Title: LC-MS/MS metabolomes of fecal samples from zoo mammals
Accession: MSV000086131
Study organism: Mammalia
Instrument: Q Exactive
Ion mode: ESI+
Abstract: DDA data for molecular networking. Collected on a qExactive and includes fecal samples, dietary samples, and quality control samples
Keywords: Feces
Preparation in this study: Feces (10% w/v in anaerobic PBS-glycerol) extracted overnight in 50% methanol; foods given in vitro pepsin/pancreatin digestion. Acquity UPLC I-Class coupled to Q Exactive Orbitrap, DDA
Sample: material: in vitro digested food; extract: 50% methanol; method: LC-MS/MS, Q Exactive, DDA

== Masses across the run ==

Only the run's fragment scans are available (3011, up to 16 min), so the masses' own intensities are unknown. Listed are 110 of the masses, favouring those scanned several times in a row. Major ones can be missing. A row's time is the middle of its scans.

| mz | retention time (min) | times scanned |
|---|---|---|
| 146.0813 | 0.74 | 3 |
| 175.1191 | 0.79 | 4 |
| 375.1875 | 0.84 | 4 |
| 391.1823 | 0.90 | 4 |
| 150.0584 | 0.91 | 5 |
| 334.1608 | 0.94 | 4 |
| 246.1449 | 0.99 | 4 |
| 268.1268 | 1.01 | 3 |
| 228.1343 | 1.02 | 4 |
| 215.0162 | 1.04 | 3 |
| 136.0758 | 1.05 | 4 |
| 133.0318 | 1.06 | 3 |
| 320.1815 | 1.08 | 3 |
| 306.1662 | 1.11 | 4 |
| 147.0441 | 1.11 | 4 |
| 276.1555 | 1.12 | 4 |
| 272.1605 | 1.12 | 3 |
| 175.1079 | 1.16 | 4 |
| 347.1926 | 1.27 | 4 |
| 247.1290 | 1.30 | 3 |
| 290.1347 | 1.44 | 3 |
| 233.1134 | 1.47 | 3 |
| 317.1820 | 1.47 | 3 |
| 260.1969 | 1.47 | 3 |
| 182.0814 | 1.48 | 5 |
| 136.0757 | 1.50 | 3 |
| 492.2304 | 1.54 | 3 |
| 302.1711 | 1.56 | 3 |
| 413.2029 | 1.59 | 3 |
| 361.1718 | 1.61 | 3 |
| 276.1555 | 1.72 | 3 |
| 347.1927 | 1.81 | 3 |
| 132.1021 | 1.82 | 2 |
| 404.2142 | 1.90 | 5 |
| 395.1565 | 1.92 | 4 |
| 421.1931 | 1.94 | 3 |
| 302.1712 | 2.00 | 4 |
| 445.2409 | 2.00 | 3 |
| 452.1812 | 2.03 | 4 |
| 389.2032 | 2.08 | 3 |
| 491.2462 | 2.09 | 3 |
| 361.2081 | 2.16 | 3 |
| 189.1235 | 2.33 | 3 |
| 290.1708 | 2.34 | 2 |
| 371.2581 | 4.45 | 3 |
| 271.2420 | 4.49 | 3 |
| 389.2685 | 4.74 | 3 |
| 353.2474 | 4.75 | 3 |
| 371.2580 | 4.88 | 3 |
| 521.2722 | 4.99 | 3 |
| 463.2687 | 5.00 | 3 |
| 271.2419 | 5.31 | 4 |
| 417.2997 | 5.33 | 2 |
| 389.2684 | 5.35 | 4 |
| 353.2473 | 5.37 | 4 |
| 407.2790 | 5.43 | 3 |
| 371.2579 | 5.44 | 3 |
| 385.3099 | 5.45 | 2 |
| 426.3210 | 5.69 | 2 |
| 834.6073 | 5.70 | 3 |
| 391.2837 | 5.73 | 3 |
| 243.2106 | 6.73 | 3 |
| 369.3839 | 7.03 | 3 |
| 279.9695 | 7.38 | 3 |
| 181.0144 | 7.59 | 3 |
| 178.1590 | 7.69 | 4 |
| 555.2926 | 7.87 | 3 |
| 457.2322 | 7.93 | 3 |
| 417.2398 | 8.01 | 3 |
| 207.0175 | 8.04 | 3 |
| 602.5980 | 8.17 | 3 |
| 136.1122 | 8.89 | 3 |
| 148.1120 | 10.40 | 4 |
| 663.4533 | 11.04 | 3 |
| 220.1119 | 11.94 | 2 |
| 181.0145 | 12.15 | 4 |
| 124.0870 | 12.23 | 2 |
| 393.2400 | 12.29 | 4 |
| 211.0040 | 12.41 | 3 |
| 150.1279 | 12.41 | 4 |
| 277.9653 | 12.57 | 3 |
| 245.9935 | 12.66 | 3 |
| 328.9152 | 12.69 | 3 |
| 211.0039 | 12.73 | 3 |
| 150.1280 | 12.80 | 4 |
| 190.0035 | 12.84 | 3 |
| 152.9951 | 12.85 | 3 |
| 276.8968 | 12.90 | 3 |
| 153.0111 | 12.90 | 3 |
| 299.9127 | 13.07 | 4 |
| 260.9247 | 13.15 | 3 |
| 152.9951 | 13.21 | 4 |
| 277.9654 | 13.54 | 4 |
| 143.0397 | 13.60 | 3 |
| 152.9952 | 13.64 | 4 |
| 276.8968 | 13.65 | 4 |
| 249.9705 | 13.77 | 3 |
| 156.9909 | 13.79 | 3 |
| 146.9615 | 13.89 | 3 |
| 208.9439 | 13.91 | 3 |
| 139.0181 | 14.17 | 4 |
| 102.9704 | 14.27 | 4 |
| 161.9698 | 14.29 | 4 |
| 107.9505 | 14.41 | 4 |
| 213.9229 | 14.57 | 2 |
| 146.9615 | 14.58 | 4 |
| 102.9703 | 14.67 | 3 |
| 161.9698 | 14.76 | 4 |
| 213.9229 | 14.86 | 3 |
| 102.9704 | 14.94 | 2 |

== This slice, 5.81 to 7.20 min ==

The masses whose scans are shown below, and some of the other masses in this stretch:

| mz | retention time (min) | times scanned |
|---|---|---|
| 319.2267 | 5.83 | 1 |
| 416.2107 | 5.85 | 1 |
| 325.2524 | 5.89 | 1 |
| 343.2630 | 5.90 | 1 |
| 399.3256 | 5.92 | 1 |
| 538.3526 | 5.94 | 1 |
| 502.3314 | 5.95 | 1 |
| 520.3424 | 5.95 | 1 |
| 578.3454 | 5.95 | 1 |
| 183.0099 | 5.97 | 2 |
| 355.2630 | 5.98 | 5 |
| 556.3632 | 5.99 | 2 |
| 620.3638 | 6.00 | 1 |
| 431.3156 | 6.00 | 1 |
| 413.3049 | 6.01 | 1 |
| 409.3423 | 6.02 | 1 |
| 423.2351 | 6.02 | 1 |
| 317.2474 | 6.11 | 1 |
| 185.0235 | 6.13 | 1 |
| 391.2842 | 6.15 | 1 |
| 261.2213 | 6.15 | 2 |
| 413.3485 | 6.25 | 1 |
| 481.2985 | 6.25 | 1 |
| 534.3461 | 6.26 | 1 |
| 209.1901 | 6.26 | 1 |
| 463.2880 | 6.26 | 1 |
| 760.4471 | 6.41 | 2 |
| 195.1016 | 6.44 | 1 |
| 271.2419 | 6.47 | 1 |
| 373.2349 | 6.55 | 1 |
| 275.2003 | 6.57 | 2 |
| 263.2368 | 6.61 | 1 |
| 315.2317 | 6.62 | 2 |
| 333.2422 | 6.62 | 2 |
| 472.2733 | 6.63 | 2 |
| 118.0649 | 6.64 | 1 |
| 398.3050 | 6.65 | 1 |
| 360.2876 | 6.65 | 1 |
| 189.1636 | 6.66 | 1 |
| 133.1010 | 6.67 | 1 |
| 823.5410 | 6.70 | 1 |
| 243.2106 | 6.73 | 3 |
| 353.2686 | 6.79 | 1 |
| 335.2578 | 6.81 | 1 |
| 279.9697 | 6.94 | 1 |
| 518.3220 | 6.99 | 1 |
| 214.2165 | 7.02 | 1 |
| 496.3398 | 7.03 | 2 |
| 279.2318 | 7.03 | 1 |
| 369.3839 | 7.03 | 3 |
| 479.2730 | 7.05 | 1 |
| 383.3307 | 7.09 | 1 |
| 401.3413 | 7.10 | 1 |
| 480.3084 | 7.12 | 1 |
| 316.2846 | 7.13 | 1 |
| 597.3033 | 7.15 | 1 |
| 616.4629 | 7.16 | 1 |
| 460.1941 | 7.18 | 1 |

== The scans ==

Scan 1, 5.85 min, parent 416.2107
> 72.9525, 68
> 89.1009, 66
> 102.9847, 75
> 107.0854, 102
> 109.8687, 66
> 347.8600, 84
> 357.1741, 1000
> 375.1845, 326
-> Formula candidates: C20H34NO6S+, score 0.29. Fragments with one fitting formula: 107.0854 C8H11+.

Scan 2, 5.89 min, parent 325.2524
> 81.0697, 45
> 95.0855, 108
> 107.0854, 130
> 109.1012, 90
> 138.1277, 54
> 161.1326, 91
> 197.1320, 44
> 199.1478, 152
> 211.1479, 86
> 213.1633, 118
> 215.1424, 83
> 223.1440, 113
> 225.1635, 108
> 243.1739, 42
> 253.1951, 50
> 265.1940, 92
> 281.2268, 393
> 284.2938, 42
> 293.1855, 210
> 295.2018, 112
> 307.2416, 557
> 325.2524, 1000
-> Ion formula C23H33O+; adduct and structure open.
Peaks: 81.0697 C6H9+ | 95.0855 C7H11+ | 107.0854 C8H11+ | 109.1012 C8H13+ | 161.1326 C12H17+ | 197.1320 C15H17+ | 199.1478 C15H19+ | 211.1479 C16H19+ | 213.1633 C16H21+ | 215.1424 C15H19O+ | 225.1635 C17H21+ | 243.1739 C17H23O+ loss of C6H10 | 253.1951 C19H25+ loss of C4H8O | 281.2268 C21H29+ loss of C2H4O | 307.2416 C23H31+ loss of H2O | 325.2524 precursor

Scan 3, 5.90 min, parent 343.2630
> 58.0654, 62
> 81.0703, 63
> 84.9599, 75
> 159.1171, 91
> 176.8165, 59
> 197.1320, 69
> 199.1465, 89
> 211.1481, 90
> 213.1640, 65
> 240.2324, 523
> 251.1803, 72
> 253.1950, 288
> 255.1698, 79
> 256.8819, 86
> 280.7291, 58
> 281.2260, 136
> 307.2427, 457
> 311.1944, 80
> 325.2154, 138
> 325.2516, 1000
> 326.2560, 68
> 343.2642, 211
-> Ion formula C23H35O2+; adduct and structure open. Class: Steroids and steroid derivatives.
Peaks: 81.0703 C6H9+ | 159.1171 C12H15+ | 197.1320 C15H17+ | 211.1481 C16H19+ | 213.1640 C16H21+ | 253.1950 C19H25+ loss of C4H10O2 | 281.2260 C21H29+ loss of C2H6O2 | 307.2427 C23H31+ loss of 2 H2O | 325.2516 C23H33O+ loss of H2O | 343.2642 precursor

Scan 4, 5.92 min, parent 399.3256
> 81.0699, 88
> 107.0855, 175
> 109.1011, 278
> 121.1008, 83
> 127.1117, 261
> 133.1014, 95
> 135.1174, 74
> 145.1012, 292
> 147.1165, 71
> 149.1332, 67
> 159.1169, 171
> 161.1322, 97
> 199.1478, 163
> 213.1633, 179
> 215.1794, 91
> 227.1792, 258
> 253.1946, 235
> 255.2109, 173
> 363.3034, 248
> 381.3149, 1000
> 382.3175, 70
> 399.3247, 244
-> Ion formula C27H43O2+; adduct and structure open. Class: Steroids and steroid derivatives.
Peaks: 81.0699 C6H9+ | 107.0855 C8H11+ | 109.1011 C8H13+ | 121.1008 C9H13+ | 127.1117 C8H15O+ | 133.1014 C10H13+ | 135.1174 C10H15+ | 145.1012 C11H13+ | 147.1165 C11H15+ | 149.1332 C11H17+ | 159.1169 C12H15+ | 161.1322 C12H17+ | 199.1478 C15H19+ | 213.1633 C16H21+ | 215.1794 C16H23+ | 227.1792 C17H23+ | 253.1946 C19H25+ | 255.2109 C19H27+ | 363.3034 C27H39+ loss of 2 H2O | 381.3149 C27H41O+ loss of H2O | 399.3247 precursor

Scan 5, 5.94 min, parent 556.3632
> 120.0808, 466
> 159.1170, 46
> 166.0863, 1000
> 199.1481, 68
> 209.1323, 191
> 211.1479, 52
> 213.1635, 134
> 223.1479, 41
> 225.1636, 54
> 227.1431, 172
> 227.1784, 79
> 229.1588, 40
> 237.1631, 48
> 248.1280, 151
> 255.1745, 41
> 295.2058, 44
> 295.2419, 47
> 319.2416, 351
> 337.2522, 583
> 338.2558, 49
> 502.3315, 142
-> C33H49NO6, seen as [M+H]+. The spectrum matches Phe-CA, CC(CCC(=O)NC(Cc1ccccc1)C(=O)O)C1CCC2C3C(O)CC4CC(O)CCC4(C)C3CC(O)C12C (MSI level 2).
Peaks: 120.0808 C8H10N+ phenylalanine immonium | 159.1170 C12H15+ | 166.0863 C9H12NO2+ (*NC(Cc1ccccc1)C(=O)O) | 199.1481 C15H19+ | 209.1323 C16H17+ | 211.1479 C16H19+ | 213.1635 C16H21+ | 223.1479 C17H19+ | 225.1636 C17H21+ | 227.1431 C16H19O+ | 227.1784 C17H23+ | 229.1588 C16H21O+ | 237.1631 C18H21+ | 248.1280 C14H18NO3+ (*C(C)CCC(=O)NC(Cc1ccccc1)C(=O)O) | 255.1745 C18H23O+ | 295.2058 C21H27O+ | 295.2419 C22H31+ | 319.2416 C24H31+ | 337.2522 C24H33O+ | 502.3315 C33H44NO3+ loss of 3 H2O

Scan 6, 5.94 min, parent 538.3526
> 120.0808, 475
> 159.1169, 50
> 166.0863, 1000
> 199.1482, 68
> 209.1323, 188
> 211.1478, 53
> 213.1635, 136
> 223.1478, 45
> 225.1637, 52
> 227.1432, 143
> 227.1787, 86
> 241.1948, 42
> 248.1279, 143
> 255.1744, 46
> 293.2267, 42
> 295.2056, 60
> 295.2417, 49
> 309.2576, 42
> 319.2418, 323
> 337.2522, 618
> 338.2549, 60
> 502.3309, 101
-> Elutes with scan 5, and the two masses fit one molecule, C33H49NO6, as [M+H]+ there and [M+H-H2O]+ here. So this ion is probably C33H48NO5+.
Peaks: 120.0808 C8H10N+ | 159.1169 C12H15+ | 166.0863 C9H12NO2+ | 199.1482 C15H19+ | 209.1323 C16H17+ | 211.1478 C16H19+ | 213.1635 C16H21+ | 223.1478 C17H19+ | 225.1637 C17H21+ | 227.1432 C16H19O+ | 227.1787 C17H23+ | 241.1948 C18H25+ | 248.1279 C14H18NO3+ | 255.1744 C18H23O+ | 293.2267 C22H29+ | 295.2056 C21H27O+ | 295.2417 C22H31+ | 309.2576 C23H33+ | 319.2418 C24H31+ | 337.2522 C24H33O+ | 502.3309 C33H44NO3+ loss of 2 H2O

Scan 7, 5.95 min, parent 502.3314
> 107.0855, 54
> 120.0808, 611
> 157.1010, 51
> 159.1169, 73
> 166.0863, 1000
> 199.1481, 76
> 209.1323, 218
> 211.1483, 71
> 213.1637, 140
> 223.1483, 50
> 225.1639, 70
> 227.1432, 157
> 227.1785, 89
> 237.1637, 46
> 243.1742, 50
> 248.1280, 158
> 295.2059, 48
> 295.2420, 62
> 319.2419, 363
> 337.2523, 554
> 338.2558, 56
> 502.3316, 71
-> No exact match. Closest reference: Phe-DCA, CC(CCC(=O)NC(Cc1ccccc1)C(=O)O)C1CCC2C3CCC4CC(O)CCC4(C)C3CC(O)C12C ([M+H-2H2O]+ 504.3472), shifted by -2.0157 (-H2). 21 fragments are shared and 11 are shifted. Ion formula C33H44NO3+. The formula is firmer than the structure.
Peaks: 107.0855 C8H11+ | 120.0808 C8H10N+ | 157.1010 C12H13+ | 159.1169 C12H15+ | 166.0863 C9H12NO2+ | 199.1481 C15H19+ | 209.1323 C16H17+ | 211.1483 C16H19+ | 213.1637 C16H21+ | 223.1483 C17H19+ | 225.1639 C17H21+ | 227.1432 C16H19O+ | 227.1785 C17H23+ | 237.1637 C18H21+ | 243.1742 C17H23O+ | 248.1280 C14H18NO3+ | 295.2059 C21H27O+ | 319.2419 C24H31+ | 337.2523 C24H33O+ | 502.3316 precursor

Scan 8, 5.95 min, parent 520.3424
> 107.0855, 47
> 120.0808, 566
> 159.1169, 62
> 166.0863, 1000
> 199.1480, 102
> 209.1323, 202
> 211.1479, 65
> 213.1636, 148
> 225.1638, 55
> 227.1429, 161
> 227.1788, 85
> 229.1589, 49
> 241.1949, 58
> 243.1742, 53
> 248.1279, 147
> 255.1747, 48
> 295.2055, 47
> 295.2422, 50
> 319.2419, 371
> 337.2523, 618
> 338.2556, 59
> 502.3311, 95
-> Elutes with scan 5, and together they fit one molecule, C33H49NO6, as [M+H]+ there and [M+H-2H2O]+ here. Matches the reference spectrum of Phe-CA. Formula C33H49NO6, ion [M+H-2H2O]+, structure CC(CCC(=O)NC(Cc1ccccc1)C(=O)O)C1CCC2C3C(O)CC4CC(O)CCC4(C)C3CC(O)C12C. The spectrum does not separate it from Phe-gMCA (CC(CCC(=O)NC(Cc1ccccc1)C(=O)O)C1CCC2C3C(O)C(O)C4CC(O)CCC4(C)C3CCC12C).
Peaks: 107.0855 C8H11+ | 120.0808 C8H10N+ | 159.1169 C12H15+ | 166.0863 C9H12NO2+ | 199.1480 C15H19+ | 209.1323 C16H17+ | 211.1479 C16H19+ | 213.1636 C16H21+ | 225.1638 C17H21+ | 227.1429 C16H19O+ | 227.1788 C17H23+ | 229.1589 C16H21O+ | 241.1949 C18H25+ | 243.1742 C17H23O+ | 248.1279 C14H18NO3+ | 255.1747 C18H23O+ | 295.2055 C21H27O+ | 295.2422 C22H31+ | 319.2419 C24H31+ | 337.2523 C24H33O+ | 502.3311 C33H44NO3+ loss of H2O

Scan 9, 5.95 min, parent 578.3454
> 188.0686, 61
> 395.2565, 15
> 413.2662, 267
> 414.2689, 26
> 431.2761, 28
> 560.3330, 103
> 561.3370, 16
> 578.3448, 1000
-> Elutes with scan 5, and the two masses fit one molecule, C33H49NO6, as [M+H]+ there and [M+Na]+ here. [M+Na]+, C33H49NO6, CC(CCC(=O)NC(Cc1ccccc1)C(=O)O)C1CCC2C3C(O)CC4CC(O)CCC4(C)C3CC(O)C12C, Phe-CA [level 2].
Peaks: 188.0686 C9H11NNaO2+ | 395.2565 C24H36NaO3+ | 413.2662 C24H38NaO4+ | 431.2761 C24H40NaO5+ | 560.3330 C33H47NNaO5+ loss of H2O | 578.3448 precursor

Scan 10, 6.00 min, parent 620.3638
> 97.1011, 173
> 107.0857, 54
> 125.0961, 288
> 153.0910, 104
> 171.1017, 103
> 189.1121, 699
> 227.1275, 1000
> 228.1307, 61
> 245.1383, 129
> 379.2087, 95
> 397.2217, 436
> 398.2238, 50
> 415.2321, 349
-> Ion formula probably C30H54NO12+.
Peaks: 97.1011 C7H13+ | 107.0857 C8H11+ | 125.0961 C8H13O+ | 153.0910 C9H13O2+ | 171.1017 C9H15O3+ | 189.1121 C9H17O4+ | 227.1275 C12H19O4+ | 245.1383 C12H21O5+ | 397.2217 C21H33O7+ | 415.2321 C21H35O8+

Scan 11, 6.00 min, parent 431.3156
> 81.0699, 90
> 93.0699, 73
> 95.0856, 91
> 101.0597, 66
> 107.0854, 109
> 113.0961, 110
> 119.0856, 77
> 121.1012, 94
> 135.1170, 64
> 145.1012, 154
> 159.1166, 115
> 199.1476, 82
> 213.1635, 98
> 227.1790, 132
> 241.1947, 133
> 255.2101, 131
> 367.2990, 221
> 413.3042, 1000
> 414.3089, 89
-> Ion formula C27H43O4+; adduct and structure open. Class: Steroids and steroid derivatives. Possibly formed in the source.
Peaks: 81.0699 C6H9+ | 93.0699 C7H9+ | 95.0856 C7H11+ | 101.0597 C5H9O2+ | 107.0854 C8H11+ | 113.0961 C7H13O+ | 119.0856 C9H11+ | 121.1012 C9H13+ | 135.1170 C10H15+ | 145.1012 C11H13+ | 159.1166 C12H15+ | 199.1476 C15H19+ | 213.1635 C16H21+ | 227.1790 C17H23+ | 241.1947 C18H25+ | 255.2101 C19H27+ | 367.2990 C26H39O+ loss of CH2O2 + H2O | 413.3042 C27H41O3+ loss of H2O

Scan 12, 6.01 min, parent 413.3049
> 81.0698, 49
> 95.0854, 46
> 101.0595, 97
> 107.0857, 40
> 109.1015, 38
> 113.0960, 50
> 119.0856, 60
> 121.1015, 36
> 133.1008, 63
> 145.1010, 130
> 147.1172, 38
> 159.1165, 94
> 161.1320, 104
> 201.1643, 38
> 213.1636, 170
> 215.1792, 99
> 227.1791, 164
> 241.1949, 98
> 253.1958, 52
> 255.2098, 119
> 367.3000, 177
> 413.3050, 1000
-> Ion formula C27H41O3+; adduct and structure open. Class: Steroids and steroid derivatives.
Peaks: 81.0698 C6H9+ | 95.0854 C7H11+ | 101.0595 C5H9O2+ | 107.0857 C8H11+ | 109.1015 C8H13+ | 113.0960 C7H13O+ | 119.0856 C9H11+ | 121.1015 C9H13+ | 133.1008 C10H13+ | 145.1010 C11H13+ | 147.1172 C11H15+ | 159.1165 C12H15+ | 161.1320 C12H17+ | 201.1643 C15H21+ | 213.1636 C16H21+ | 215.1792 C16H23+ | 227.1791 C17H23+ | 241.1949 C18H25+ | 253.1958 C19H25+ | 255.2098 C19H27+ | 367.3000 C26H39O+ loss of CH2O2 | 413.3050 precursor

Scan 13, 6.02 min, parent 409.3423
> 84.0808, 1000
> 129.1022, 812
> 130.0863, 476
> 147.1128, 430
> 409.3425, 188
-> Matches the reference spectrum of FA 18:2 amide of lysine: C24H44N2O3, ion [M+H]+. Compound class: N-acyl amide.
Peaks: 84.0808 C5H10N+ | 129.1022 C6H13N2O+ | 130.0863 C6H12NO2+ | 147.1128 C6H15N2O2+ | 409.3425 precursor

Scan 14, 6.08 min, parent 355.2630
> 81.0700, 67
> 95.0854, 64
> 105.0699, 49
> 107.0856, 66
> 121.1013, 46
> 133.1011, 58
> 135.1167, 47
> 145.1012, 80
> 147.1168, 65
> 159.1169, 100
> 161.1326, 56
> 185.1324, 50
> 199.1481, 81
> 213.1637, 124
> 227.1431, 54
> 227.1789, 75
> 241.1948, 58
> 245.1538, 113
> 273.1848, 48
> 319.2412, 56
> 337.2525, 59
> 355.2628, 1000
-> Ion formula C24H35O2+; adduct and structure open. Class: Steroids and steroid derivatives.
Peaks: 81.0700 C6H9+ | 95.0854 C7H11+ | 105.0699 C8H9+ | 107.0856 C8H11+ | 121.1013 C9H13+ | 133.1011 C10H13+ | 135.1167 C10H15+ | 145.1012 C11H13+ | 147.1168 C11H15+ | 159.1169 C12H15+ | 161.1326 C12H17+ | 185.1324 C14H17+ | 199.1481 C15H19+ | 213.1637 C16H21+ | 227.1431 C16H19O+ | 227.1789 C17H23+ | 241.1948 C18H25+ | 245.1538 C16H21O2+ | 273.1848 C18H25O2+ loss of C6H10 | 319.2412 C24H31+ loss of 2 H2O | 337.2525 C24H33O+ loss of H2O | 355.2628 precursor

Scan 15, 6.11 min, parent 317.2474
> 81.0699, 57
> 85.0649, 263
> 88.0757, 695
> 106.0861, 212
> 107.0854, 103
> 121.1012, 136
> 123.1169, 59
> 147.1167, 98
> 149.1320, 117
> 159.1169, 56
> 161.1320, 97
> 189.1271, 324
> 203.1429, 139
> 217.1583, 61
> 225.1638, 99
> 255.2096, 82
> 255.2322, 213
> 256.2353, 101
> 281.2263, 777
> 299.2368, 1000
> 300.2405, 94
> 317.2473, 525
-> Ion C21H33O2+, likely [M+H]+ of C21H32O2; structure open. Class: Steroids and steroid derivatives.
Peaks: 81.0699 C6H9+ | 85.0649 C5H9O+ | 107.0854 C8H11+ | 121.1012 C9H13+ | 123.1169 C9H15+ | 147.1167 C11H15+ | 149.1320 C11H17+ | 159.1169 C12H15+ | 161.1320 C12H17+ | 189.1271 C13H17O+ | 203.1429 C14H19O+ | 217.1583 C15H21O+ | 281.2263 C21H29+ loss of 2 H2O | 299.2368 C21H31O+ loss of H2O | 317.2473 precursor

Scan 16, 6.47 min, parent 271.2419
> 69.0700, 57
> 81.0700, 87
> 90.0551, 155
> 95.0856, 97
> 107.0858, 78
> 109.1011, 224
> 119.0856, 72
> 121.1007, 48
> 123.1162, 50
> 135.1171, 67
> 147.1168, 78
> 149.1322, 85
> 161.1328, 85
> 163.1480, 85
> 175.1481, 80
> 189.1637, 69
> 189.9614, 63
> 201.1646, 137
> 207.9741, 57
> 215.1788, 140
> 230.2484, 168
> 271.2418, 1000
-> Mass differences fit C4H8 to 215.1788. Fragments with one fitting formula: 163.1480 C12H19+, 161.1328 C12H17+, 149.1322 C11H17+, 147.1168 C11H15+, 135.1171 C10H15+, 121.1007 C9H13+, 119.0856 C9H11+, 109.1011 C8H13+, 107.0858 C8H11+, 95.0856 C7H11+, 81.0700 C6H9+, 69.0700 C5H9+.

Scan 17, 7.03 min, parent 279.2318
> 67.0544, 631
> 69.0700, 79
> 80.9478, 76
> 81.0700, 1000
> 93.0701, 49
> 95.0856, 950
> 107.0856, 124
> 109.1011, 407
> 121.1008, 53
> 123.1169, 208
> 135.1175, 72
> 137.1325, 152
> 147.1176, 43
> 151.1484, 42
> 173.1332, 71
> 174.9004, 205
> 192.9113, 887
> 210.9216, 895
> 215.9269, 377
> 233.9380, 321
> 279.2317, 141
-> Ion formula C18H31O2+; adduct and structure open. Class: Fatty Acyls.
Peaks: 67.0544 C5H7+ | 69.0700 C5H9+ | 81.0700 C6H9+ | 93.0701 C7H9+ | 95.0856 C7H11+ | 107.0856 C8H11+ | 109.1011 C8H13+ | 121.1008 C9H13+ | 123.1169 C9H15+ | 135.1175 C10H15+ | 137.1325 C10H17+ | 147.1176 C11H15+ | 151.1484 C11H19+ | 279.2317 precursor

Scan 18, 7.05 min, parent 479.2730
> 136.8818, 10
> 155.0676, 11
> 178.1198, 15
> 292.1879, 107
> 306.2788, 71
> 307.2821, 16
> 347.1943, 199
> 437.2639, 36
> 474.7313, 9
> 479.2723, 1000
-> Ion C23H40N2NaO7+, likely [M+Na]+ of C23H40N2O7; structure open. This scan alone may not settle the call.
Peaks: 155.0676 C6H12NaO3+ | 178.1198 C9H17NNaO+ | 292.1879 C15H27NNaO3+ | 306.2788 C20H36NO+ | 347.1943 C17H28N2NaO4+ | 437.2639 C23H37N2O6+ | 479.2723 precursor

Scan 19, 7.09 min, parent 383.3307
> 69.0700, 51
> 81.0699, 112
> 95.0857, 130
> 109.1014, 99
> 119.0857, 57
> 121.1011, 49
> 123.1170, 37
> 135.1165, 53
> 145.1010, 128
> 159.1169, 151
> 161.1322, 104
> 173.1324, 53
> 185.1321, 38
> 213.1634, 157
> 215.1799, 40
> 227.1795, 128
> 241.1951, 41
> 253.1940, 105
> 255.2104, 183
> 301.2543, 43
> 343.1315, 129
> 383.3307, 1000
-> Ion formula C27H43O+; adduct and structure open. Class: Steroids and steroid derivatives.
Peaks: 69.0700 C5H9+ | 81.0699 C6H9+ | 95.0857 C7H11+ | 109.1014 C8H13+ | 119.0857 C9H11+ | 121.1011 C9H13+ | 123.1170 C9H15+ | 135.1165 C10H15+ | 145.1010 C11H13+ | 159.1169 C12H15+ | 161.1322 C12H17+ | 173.1324 C13H17+ | 185.1321 C14H17+ | 213.1634 C16H21+ | 215.1799 C16H23+ | 227.1795 C17H23+ | 241.1951 C18H25+ | 253.1940 C19H25+ | 255.2104 C19H27+ | 383.3307 precursor

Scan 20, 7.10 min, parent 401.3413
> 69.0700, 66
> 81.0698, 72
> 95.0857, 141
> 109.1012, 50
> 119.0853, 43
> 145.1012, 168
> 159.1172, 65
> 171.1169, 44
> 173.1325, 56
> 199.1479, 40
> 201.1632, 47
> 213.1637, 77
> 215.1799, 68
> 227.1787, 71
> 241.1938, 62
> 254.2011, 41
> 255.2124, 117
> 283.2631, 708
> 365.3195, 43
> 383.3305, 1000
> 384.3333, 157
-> Ion formula C27H45O2+; adduct and structure open. Class: Steroids and steroid derivatives.
Peaks: 69.0700 C5H9+ | 81.0698 C6H9+ | 95.0857 C7H11+ | 109.1012 C8H13+ | 119.0853 C9H11+ | 145.1012 C11H13+ | 159.1172 C12H15+ | 171.1169 C13H15+ | 173.1325 C13H17+ | 199.1479 C15H19+ | 201.1632 C15H21+ | 213.1637 C16H21+ | 215.1799 C16H23+ | 227.1787 C17H23+ | 283.2631 C18H35O2+ | 365.3195 C27H41+ loss of 2 H2O | 383.3305 C27H43O+ loss of H2O

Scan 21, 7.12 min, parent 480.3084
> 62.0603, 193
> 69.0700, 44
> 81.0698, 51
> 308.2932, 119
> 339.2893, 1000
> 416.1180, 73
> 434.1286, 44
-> [M+H]+ of LPE 18:1, C23H46NO7P (rule-based lipid annotation).
Peaks: 62.0603 C2H8NO+ | 69.0700 C5H9+ | 81.0698 C6H9+ | 339.2893 C21H39O3+

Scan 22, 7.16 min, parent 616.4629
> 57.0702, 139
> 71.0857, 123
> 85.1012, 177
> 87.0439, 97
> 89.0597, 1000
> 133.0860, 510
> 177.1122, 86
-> Ion C30H66NO11+, likely [M+NH4]+ of C30H62O11; structure open. Class: Organooxygen compounds.
Chance of each structure for C30H62O11 [M+NH4]+: CCCCCCCCCCOCCOCCOCCOCCOCCOCCOCCOCCOCCOCCO, p=0.46 | other, p=0.54
Peaks: 57.0702 C4H9+ | 71.0857 C5H11+ | 85.1012 C6H13+ | 87.0439 C4H7O2+ | 89.0597 C4H9O2+ | 133.0860 C6H13O3+ | 177.1122 C8H17O4+

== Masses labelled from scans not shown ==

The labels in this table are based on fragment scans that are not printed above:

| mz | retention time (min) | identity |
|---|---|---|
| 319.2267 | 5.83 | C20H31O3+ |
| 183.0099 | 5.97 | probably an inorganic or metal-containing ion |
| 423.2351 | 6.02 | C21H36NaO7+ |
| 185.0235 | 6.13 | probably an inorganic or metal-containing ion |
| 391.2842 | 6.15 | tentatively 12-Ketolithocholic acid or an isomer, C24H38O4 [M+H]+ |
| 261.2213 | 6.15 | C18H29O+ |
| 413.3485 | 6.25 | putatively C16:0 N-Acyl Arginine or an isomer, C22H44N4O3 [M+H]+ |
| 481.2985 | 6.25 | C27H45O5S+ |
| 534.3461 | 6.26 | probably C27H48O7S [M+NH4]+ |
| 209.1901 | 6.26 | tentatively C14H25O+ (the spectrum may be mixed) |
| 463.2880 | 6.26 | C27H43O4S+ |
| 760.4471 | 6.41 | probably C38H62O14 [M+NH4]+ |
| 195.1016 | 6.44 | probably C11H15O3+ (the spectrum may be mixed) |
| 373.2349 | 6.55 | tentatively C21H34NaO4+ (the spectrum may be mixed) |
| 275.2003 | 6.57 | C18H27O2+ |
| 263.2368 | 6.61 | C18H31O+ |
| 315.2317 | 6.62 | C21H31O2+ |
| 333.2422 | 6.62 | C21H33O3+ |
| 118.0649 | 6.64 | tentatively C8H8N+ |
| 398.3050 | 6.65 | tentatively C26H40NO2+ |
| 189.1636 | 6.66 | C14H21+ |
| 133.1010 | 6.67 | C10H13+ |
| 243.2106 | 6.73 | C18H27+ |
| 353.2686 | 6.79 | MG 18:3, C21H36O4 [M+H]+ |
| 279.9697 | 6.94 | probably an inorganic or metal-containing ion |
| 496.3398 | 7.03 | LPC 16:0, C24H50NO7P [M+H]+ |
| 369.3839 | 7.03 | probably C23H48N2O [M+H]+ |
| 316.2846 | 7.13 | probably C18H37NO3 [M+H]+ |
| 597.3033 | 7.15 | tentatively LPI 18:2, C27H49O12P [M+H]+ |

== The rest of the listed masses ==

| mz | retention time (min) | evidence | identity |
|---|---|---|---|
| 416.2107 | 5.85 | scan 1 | unassigned |
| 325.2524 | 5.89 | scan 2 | C23H33O+ |
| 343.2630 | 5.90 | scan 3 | C23H35O2+ |
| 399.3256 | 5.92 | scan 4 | C27H43O2+ |
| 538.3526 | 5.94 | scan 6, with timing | probably [M+H-H2O]+ of the molecule that gives 556.3632 (putatively Phe-CA) |
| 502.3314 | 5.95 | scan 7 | C33H44NO3+ |
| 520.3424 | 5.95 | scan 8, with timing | probably [M+H-2H2O]+ of the molecule that gives 556.3632 (putatively Phe-CA) |
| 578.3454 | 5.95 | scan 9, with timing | probably [M+Na]+ of the molecule that gives 556.3632 (putatively Phe-CA) |
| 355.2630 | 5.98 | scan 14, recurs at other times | C24H35O2+ (perhaps background, or a peak's tail) |
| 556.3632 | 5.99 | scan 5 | putatively Phe-CA, C33H49NO6 [M+H]+ |
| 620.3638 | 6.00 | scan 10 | tentatively C30H54NO12+ |
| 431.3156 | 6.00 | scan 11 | C27H43O4+ |
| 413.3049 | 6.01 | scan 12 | C27H41O3+ |
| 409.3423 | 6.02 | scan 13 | putatively FA 18:2 amide of lysine, C24H44N2O3 [M+H]+ |
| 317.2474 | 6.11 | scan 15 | probably C21H32O2 [M+H]+ |
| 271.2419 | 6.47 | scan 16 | unassigned |
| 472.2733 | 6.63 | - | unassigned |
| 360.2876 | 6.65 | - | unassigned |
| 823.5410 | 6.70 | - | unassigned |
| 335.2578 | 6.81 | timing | probably [M+H-H2O]+ of the molecule that gives 353.2686 (MG 18:3) |
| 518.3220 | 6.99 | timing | probably [M+Na]+ of the molecule that gives 496.3398 (LPC 16:0) |
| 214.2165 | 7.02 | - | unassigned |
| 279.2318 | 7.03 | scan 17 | C18H31O2+ |
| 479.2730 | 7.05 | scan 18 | probably C23H40N2O7 [M+Na]+ |
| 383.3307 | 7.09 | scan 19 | C27H43O+ |
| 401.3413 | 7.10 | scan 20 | C27H45O2+ |
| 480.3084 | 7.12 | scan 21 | LPE 18:1, C23H46NO7P [M+H]+ |
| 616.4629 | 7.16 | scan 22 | probably C30H62O11 [M+NH4]+, in a PEG-type series, so probably a contaminant |
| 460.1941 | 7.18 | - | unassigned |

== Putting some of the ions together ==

- At 5.99 min, 4 masses probably come from one molecule, putatively Phe-CA (C33H49NO6): 556.3632 [M+H]+, 578.3454 [M+Na]+, 538.3526 [M+H-H2O]+ and 520.3424 [M+H-2H2O]+.
- At 6.79 min, 2 masses probably come from one molecule, MG 18:3 (C21H36O4): 353.2686 [M+H]+ and 335.2578 [M+H-H2O]+.
- At 7.03 min, 2 masses probably come from one molecule, LPC 16:0 (C24H50NO7P): 496.3398 [M+H]+ and 518.3220 [M+Na]+.